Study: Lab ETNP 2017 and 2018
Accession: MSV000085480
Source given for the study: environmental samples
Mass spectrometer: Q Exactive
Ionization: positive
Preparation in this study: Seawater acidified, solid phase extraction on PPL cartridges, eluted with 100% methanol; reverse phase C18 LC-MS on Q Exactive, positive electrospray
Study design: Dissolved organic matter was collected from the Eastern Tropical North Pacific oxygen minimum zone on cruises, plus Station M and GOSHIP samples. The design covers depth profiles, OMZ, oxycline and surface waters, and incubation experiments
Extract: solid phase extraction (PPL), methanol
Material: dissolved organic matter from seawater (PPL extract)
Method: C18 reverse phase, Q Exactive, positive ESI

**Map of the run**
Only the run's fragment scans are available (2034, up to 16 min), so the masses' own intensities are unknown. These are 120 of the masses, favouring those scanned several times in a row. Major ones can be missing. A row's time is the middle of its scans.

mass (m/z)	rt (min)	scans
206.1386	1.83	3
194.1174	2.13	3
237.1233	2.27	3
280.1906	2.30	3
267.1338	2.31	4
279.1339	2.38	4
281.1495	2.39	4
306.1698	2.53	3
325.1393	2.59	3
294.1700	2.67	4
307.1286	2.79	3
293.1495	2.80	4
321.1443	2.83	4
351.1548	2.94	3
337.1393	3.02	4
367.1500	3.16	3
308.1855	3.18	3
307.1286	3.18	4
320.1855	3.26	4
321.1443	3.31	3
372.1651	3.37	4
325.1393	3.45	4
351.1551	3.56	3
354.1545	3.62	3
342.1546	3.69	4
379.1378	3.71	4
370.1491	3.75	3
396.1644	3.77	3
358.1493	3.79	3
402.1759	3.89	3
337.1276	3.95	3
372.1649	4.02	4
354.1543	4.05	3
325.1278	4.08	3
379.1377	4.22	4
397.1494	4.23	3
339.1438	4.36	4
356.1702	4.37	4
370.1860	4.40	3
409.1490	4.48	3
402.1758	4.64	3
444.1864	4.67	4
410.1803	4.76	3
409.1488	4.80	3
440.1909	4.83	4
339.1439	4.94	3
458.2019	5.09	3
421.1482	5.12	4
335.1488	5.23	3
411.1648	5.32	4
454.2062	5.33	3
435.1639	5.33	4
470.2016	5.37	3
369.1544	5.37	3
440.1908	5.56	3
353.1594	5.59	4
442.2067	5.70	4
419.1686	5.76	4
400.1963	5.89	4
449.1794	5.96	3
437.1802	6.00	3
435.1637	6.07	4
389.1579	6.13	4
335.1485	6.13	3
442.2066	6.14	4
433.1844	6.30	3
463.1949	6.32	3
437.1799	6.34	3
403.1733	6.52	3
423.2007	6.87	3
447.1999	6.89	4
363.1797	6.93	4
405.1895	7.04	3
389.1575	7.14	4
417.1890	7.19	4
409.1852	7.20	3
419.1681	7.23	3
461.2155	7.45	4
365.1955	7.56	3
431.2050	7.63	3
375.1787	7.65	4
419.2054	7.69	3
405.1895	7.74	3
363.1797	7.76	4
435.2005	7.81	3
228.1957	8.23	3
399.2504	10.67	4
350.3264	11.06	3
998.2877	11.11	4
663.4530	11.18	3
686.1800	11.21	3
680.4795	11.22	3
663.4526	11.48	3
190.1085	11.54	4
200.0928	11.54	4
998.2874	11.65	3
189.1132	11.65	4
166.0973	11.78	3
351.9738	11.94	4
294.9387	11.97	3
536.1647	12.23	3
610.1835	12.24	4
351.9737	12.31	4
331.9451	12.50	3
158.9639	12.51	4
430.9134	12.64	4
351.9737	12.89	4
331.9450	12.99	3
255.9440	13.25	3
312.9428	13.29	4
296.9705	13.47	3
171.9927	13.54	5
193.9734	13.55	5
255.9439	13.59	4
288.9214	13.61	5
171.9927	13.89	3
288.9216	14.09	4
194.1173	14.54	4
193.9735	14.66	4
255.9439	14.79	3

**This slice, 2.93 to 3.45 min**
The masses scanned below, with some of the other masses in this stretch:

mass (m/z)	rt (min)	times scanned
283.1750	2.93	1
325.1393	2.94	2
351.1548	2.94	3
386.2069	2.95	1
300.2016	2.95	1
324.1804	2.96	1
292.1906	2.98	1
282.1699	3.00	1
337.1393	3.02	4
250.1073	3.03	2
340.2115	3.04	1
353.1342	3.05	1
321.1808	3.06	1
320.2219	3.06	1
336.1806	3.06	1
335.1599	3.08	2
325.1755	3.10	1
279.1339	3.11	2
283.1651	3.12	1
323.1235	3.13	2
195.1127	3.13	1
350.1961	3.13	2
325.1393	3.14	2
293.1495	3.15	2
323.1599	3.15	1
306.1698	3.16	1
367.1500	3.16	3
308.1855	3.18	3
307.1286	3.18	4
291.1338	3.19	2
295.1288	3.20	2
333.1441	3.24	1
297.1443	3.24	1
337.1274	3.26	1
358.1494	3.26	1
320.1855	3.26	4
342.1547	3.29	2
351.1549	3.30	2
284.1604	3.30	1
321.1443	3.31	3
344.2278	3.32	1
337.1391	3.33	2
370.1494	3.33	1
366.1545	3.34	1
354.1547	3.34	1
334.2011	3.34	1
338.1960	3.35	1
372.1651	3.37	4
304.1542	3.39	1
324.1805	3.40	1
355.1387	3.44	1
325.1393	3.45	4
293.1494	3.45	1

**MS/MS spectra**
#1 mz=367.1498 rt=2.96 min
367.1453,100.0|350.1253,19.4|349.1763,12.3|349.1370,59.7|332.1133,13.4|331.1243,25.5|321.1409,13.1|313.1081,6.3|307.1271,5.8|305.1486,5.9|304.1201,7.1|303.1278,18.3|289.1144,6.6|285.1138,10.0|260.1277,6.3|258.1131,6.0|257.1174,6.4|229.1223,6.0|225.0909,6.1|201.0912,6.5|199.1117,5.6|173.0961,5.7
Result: Precursor loses H2O + NH3 to 332.1133.

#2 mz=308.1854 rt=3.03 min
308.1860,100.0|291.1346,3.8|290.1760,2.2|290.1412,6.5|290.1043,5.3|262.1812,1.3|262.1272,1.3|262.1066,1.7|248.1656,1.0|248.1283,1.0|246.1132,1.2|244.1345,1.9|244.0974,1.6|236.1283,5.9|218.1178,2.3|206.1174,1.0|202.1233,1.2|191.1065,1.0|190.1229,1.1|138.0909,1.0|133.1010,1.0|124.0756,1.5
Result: The ion is C17H26NO4+.

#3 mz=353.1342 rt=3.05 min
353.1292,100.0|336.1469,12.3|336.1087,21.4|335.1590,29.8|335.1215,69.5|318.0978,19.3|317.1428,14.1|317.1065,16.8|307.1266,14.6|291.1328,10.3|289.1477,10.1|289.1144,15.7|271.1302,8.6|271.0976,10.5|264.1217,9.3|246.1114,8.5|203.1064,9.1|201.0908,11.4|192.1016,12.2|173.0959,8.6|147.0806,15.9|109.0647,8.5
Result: Precursor loses NH3 to 336.1087, H2O + NH3 to 318.0978. Low-mass fragments fit 109.0647 C7H9O+.

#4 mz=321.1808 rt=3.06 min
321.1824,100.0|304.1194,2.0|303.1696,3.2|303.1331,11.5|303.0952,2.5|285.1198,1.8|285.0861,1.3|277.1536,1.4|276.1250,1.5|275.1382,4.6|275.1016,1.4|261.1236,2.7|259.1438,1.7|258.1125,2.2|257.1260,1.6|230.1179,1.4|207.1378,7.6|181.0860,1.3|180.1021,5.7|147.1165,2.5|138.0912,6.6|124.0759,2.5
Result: Ion formula probably C17H25N2O4+. The call may need more than this one scan. Estimated probability 0.59.
Fragment ions:
- 124.0759 = C7H10NO+
- 138.0912 = C8H12NO+
- 147.1165 = C11H15+
- 180.1021 = C10H14NO2+
- 181.0860 = C10H13O3+
- 207.1378 = C13H19O2+
- 230.1179 = C14H16NO2+
- 258.1125 = C15H16NO3+
- 259.1438 = C15H19N2O2+
- 261.1236 = C14H17N2O3+
- 275.1382 = C15H19N2O3+
- 303.1696 = C17H23N2O3+
- 321.1824 = C17H25N2O4+ precursor

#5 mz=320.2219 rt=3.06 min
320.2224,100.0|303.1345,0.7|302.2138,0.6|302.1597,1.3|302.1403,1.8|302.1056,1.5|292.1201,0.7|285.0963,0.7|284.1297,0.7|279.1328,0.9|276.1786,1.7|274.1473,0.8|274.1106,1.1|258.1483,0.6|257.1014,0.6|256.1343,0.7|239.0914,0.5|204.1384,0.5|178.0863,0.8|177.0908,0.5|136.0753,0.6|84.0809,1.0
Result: Ion C19H30NO3+, likely [M+H]+ of C19H29NO3; structure open.

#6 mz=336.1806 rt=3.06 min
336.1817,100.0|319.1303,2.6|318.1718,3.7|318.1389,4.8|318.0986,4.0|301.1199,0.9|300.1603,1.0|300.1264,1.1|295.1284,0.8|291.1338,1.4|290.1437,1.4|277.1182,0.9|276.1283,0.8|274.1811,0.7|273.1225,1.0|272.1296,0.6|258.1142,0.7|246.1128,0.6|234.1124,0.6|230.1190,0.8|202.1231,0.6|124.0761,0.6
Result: Ion formula probably C18H26NO5+. This scan alone may not settle the call.

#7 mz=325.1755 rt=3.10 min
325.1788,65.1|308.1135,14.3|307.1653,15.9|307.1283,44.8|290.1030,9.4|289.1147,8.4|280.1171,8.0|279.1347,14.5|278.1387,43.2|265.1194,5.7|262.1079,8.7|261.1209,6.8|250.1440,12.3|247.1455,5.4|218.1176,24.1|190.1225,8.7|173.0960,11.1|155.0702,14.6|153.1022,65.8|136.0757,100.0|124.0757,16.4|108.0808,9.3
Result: Precursor loses H2O to 307.1653, C2H6O to 279.1347, C2H5NO2 to 250.1440. Low-mass fragments fit 155.0702 C8H11O3+, 153.1022 C8H13N2O+, 136.0757 C8H10NO+, 124.0757 C7H10NO+, 108.0808 C7H10N+.

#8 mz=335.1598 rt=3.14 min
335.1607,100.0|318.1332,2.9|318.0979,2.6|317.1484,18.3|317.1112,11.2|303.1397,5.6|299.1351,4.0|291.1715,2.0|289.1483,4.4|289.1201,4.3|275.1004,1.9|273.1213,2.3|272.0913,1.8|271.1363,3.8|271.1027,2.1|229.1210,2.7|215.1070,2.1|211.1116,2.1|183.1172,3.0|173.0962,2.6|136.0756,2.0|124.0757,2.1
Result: Ion formula probably C17H23N2O5+. The call may need more than this one scan.

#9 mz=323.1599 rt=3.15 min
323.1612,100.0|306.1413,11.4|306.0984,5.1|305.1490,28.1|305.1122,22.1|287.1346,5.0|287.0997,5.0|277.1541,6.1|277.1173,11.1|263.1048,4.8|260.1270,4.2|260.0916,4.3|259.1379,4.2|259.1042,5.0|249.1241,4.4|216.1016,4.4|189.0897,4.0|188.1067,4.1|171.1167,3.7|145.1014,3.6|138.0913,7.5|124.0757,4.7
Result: Ion formula probably C16H23N2O5+. This scan alone may not settle the call. Estimated probability 0.80.
Fragment ions:
- 124.0757 = C7H10NO+
- 138.0913 = C8H12NO+
- 145.1014 = C11H13+
- 171.1167 = C13H15+
- 188.1067 = C12H14NO+
- 216.1016 = C13H14NO2+
- 249.1241 = C13H17N2O3+
- 260.0916 = C14H14NO4+
- 277.1173 = C14H17N2O4+
- 277.1541 = C15H21N2O3+
- 305.1490 = C16H21N2O4+
- 323.1612 = C16H23N2O5+ precursor

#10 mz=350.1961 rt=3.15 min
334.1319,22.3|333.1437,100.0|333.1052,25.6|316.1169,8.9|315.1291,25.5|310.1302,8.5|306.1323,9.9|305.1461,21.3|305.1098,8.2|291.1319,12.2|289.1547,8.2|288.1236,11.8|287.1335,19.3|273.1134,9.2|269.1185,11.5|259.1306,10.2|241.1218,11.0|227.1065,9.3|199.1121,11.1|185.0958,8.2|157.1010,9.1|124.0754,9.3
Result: Ion formula probably C19H28NO5+. This scan alone may not settle the call. Some main peaks are unassigned, so the spectrum may be mixed.

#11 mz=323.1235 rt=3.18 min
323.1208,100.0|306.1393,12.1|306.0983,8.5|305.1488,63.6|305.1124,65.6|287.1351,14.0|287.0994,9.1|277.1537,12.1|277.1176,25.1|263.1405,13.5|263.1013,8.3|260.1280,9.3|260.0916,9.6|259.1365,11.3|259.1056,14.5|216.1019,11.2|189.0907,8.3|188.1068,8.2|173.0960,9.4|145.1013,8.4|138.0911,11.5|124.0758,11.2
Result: Ion C15H19N2O6+, likely [M+H]+ of C15H18N2O6; structure open. Estimated probability 0.79.
Fragment ions:
- 124.0758 = C7H10NO+
- 138.0911 = C8H12NO+
- 145.1013 = C11H13+
- 173.0960 = C12H13O+
- 188.1068 = C12H14NO+
- 189.0907 = C12H13O2+
- 216.1019 = C13H14NO2+
- 259.1056 = C11H17NO6+•
- 260.0916 = C14H14NO4+
- 277.1176 = C14H17N2O4+
- 305.1124 = C15H17N2O5+
- 323.1208 = C15H19N2O6+ precursor

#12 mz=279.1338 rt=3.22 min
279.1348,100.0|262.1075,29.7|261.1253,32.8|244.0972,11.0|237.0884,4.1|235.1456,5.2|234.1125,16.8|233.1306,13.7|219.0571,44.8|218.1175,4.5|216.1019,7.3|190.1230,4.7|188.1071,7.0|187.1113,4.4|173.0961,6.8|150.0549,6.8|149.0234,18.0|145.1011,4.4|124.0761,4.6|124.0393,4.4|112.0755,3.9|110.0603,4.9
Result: Ion C14H19N2O4+, likely [M+H]+ of C14H18N2O4; structure open. This scan alone may not settle the call. Estimated probability 0.75.
Candidates for C14H18N2O4 [M+H]+, with the chance of each:
- 0.10 alpha-ribazole, Cc1cc2ncn(C3OC(CO)C(O)C3O)c2cc1C
- 0.90 not listed
Fragment ions:
- 110.0603 = C6H8NO+
- 112.0755 = C6H10NO+
- 124.0393 = C6H6NO2+
- 124.0761 = C7H10NO+
- 145.1011 = C11H13+
- 149.0234 = C8H5O3+
- 150.0549 = C8H8NO2+
- 173.0961 = C12H13O+
- 187.1113 = C13H15O+
- 188.1071 = C12H14NO+
- 190.1230 = C12H16NO+
- 216.1019 = C13H14NO2+
- 218.1175 = C13H16NO2+
- 234.1125 = C13H16NO3+
- 244.0972 = C14H14NO3+
- 262.1075 = C14H16NO4+
- 279.1348 = C14H19N2O4+ precursor

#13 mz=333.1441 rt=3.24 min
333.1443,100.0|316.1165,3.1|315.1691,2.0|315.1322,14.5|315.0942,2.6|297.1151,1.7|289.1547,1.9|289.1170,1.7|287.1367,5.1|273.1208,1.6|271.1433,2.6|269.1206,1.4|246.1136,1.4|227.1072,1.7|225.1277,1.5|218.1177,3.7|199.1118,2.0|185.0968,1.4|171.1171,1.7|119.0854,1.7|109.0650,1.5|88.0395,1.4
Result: Ion C17H21N2O5+, likely [M+H]+ of C17H20N2O5; structure open.

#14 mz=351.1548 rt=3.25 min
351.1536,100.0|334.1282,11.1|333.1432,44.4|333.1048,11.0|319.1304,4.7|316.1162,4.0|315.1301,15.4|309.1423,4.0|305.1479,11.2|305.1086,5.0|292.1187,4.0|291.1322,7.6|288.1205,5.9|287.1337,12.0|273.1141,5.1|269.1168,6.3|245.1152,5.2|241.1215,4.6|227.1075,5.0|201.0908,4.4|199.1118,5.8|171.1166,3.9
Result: Ion formula probably C17H23N2O6+. This scan alone may not settle the call.

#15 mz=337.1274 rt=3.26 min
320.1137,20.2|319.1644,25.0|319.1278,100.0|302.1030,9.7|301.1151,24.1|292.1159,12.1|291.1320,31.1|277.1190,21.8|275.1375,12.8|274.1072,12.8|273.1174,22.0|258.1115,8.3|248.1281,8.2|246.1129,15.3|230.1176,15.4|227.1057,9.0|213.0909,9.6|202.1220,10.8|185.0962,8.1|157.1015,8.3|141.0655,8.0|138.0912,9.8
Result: Low-mass fragments fit 157.1015 C12H13+, 141.0655 C6H9N2O2+, 138.0912 C8H12NO+.

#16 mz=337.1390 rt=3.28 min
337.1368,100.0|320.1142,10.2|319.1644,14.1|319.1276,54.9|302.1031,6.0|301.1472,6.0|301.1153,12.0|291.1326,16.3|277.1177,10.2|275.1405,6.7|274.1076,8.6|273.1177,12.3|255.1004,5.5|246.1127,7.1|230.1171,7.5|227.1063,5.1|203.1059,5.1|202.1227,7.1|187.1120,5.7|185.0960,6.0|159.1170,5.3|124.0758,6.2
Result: Precursor loses H2O to 319.1276, H2O + NH3 to 302.1031, CH2O2 to 291.1326, C2H4O2 to 277.1177. Low-mass fragments fit 159.1170 C12H15+, 124.0758 C7H10NO+.

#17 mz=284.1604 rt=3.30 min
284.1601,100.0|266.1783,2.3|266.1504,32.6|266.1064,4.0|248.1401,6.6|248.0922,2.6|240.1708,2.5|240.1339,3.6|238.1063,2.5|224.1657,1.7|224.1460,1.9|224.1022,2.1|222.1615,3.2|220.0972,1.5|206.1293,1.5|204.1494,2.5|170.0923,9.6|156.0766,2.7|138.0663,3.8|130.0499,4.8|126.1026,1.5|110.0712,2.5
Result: Ion formula probably C13H22N3O4+. Estimated probability 0.85.
Fragment ions:
- 110.0712 = C5H8N3+
- 126.1026 = C6H12N3+
- 130.0499 = C5H8NO3+
- 138.0663 = C6H8N3O+
- 156.0766 = C6H10N3O2+
- 170.0923 = C7H12N3O2+
- 204.1494 = C12H18N3+
- 206.1293 = C11H16N3O+
- 220.0972 = C12H14NO3+
- 224.1022 = C10H14N3O3+
- 240.1339 = C11H18N3O3+
- 240.1708 = C12H22N3O2+
- 248.1401 = C13H18N3O2+
- 266.1504 = C13H20N3O3+
- 284.1601 = C13H22N3O4+ precursor

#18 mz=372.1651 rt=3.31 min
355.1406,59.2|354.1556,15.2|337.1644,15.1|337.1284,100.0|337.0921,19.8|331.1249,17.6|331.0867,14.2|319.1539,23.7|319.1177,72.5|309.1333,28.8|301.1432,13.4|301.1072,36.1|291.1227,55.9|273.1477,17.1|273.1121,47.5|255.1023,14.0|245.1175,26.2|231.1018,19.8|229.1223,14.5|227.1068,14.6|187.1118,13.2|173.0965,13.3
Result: Ion C17H26NO8+, likely [M+NH4]+ of C17H22O8; structure open. Estimated probability 0.93.
Fragment ions:
- 173.0965 = C12H13O+
- 187.1118 = C13H15O+
- 227.1068 = C15H15O2+
- 229.1223 = C15H17O2+
- 231.1018 = C14H15O3+
- 245.1175 = C15H17O3+
- 255.1023 = C16H15O3+
- 273.1121 = C16H17O4+
- 291.1227 = C16H19O5+
- 301.1072 = C17H17O5+
- 309.1333 = C16H21O6+
- 319.1177 = C17H19O6+
- 331.1249 = C14H21NO8+•
- 337.1284 = C17H21O7+
- 354.1556 = C17H24NO7+

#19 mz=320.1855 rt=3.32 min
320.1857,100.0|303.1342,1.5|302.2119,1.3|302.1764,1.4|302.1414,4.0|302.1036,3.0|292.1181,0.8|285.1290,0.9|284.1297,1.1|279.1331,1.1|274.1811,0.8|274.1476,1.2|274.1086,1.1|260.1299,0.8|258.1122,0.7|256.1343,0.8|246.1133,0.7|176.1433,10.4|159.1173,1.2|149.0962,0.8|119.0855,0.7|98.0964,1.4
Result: Ion C18H26NO4+, likely [M+H]+ of C18H25NO4; structure open.

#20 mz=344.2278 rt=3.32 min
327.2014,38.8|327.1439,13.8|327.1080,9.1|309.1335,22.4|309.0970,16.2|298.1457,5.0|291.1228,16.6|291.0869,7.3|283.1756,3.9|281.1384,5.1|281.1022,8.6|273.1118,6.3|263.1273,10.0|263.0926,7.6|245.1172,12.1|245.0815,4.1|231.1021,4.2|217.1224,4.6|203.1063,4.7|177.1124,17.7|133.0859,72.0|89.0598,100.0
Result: [M+NH4]+ of C14H30O8; probably heptaethylene glycol, OCCOCCOCCOCCOCCOCCOCCO or a near isomer. Estimated probability 0.89.
Candidates for C14H30O8 [M+NH4]+, with the chance of each:
- 0.14 heptaethylene glycol, OCCOCCOCCOCCOCCOCCOCCO
- 0.86 not listed
Fragment ions:
- 89.0598 = C4H9O2+
- 133.0859 = C6H13O3+
- 177.1124 = C8H17O4+
- 327.2014 = C14H31O8+

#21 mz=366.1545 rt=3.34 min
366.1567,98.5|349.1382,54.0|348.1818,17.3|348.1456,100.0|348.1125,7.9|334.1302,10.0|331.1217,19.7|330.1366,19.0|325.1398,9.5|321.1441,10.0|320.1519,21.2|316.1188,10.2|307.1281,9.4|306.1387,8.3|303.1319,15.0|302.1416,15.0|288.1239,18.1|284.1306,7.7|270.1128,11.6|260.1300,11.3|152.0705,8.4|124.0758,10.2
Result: Ion formula probably C18H24NO7+.

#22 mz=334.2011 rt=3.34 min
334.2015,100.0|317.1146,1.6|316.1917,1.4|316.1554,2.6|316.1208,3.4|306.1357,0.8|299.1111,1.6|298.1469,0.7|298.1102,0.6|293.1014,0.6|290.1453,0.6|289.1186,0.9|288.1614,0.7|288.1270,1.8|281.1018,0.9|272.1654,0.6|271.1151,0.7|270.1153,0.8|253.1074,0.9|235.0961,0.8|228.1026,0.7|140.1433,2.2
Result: Ion formula probably C19H28NO4+. This scan alone may not settle the call.

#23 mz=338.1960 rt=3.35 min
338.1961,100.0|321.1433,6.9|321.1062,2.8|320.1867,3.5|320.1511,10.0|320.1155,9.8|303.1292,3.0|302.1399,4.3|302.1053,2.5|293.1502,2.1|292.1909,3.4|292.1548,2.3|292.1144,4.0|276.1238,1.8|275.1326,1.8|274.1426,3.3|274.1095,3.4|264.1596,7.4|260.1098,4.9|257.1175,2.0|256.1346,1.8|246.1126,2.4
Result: Ion formula probably C18H28NO5+. Another ion of the same compound would help confirm this.

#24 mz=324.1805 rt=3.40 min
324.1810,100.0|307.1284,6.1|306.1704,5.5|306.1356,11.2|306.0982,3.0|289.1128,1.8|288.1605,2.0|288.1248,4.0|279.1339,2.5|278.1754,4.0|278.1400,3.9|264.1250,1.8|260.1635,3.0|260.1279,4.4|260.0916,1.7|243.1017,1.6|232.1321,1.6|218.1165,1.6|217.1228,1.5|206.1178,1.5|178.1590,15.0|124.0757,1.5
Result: Ion formula probably C17H26NO5+. Estimated probability 0.52.
Fragment ions:
- 124.0757 = C7H10NO+
- 178.1590 = C12H20N+
- 206.1178 = C12H16NO2+
- 217.1228 = C14H17O2+
- 218.1165 = C13H16NO2+
- 243.1017 = C15H15O3+
- 260.1279 = C15H18NO3+
- 260.1635 = C16H22NO2+
- 278.1754 = C16H24NO3+
- 306.1704 = C17H24NO4+
- 324.1810 = C17H26NO5+ precursor

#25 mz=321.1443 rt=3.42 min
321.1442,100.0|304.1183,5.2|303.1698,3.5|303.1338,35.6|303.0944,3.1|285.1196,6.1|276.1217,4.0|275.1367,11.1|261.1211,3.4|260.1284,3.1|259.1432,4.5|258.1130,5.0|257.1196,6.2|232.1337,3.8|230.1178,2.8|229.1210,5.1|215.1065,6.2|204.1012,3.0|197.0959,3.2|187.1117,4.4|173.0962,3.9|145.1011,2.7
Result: The ion is C16H21N2O5+. Estimated probability 0.97.
Fragment ions:
- 145.1011 = C11H13+
- 173.0962 = C12H13O+
- 187.1117 = C13H15O+
- 197.0959 = C14H13O+
- 204.1012 = C12H14NO2+
- 215.1065 = C14H15O2+
- 230.1178 = C14H16NO2+
- 232.1337 = C14H18NO2+
- 258.1130 = C15H16NO3+
- 259.1432 = C15H19N2O2+
- 260.1284 = C15H18NO3+
- 303.1338 = C16H19N2O4+
- 304.1183 = C16H18NO5+
- 321.1442 = C16H21N2O5+ precursor

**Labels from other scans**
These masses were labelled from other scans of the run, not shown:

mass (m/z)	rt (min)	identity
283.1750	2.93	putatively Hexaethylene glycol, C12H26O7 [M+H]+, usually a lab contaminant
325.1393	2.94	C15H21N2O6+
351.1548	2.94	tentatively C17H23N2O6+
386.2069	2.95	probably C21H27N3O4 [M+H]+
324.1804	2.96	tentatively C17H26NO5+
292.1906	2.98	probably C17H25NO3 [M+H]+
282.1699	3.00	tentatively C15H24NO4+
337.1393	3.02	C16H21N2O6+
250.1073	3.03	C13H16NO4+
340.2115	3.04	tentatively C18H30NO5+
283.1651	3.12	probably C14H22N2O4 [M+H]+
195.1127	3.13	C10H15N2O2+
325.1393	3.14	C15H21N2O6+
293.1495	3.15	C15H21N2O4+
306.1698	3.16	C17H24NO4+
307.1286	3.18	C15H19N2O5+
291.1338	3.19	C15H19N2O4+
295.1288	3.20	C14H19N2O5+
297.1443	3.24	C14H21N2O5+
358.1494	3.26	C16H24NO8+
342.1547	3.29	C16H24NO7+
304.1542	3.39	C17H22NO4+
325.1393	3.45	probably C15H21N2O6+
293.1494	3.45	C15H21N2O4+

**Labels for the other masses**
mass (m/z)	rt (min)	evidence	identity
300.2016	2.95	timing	probably [M+NH4]+ of the molecule that gives 283.1750 (putatively Hexaethylene glycol), usually a lab contaminant
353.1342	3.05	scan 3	not assigned
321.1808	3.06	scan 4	tentatively C17H25N2O4+
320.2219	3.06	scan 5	probably C19H29NO3 [M+H]+
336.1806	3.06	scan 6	tentatively C18H26NO5+
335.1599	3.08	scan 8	tentatively C17H23N2O5+
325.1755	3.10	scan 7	not assigned
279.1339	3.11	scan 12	probably C14H18N2O4 [M+H]+
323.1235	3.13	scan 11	probably C15H18N2O6 [M+H]+
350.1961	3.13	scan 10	tentatively C19H28NO5+ (the spectrum may be mixed)
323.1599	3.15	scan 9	tentatively C16H23N2O5+
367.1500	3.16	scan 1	not assigned
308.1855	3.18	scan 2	probably C17H26NO4+
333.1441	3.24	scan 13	probably C17H20N2O5 [M+H]+
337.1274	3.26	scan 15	not assigned
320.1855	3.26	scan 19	probably C18H25NO4 [M+H]+
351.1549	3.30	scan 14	tentatively C17H23N2O6+
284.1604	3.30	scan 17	tentatively C13H22N3O4+
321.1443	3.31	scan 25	C16H21N2O5+
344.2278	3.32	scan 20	likely heptaethylene glycol or an isomer, C14H30O8 [M+NH4]+, usually a lab contaminant
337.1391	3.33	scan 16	not assigned
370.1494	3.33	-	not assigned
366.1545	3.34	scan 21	tentatively C18H24NO7+
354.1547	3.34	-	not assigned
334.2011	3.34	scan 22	tentatively C19H28NO4+
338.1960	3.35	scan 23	tentatively C18H28NO5+
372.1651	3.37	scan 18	probably C17H22O8 [M+NH4]+
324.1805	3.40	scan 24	tentatively C17H26NO5+
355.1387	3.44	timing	probably [M+H]+ of the molecule that gives 372.1651 (C17H22O8)

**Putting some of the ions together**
- At 2.93 min, 2 masses probably come from one molecule, putatively Hexaethylene glycol (C12H26O7), usually a lab contaminant: 283.1750 [M+H]+ and 300.2016 [M+NH4]+.
- At 3.37 min, 2 masses probably come from one molecule, C17H22O8: 372.1651 [M+NH4]+ and 355.1387 [M+H]+.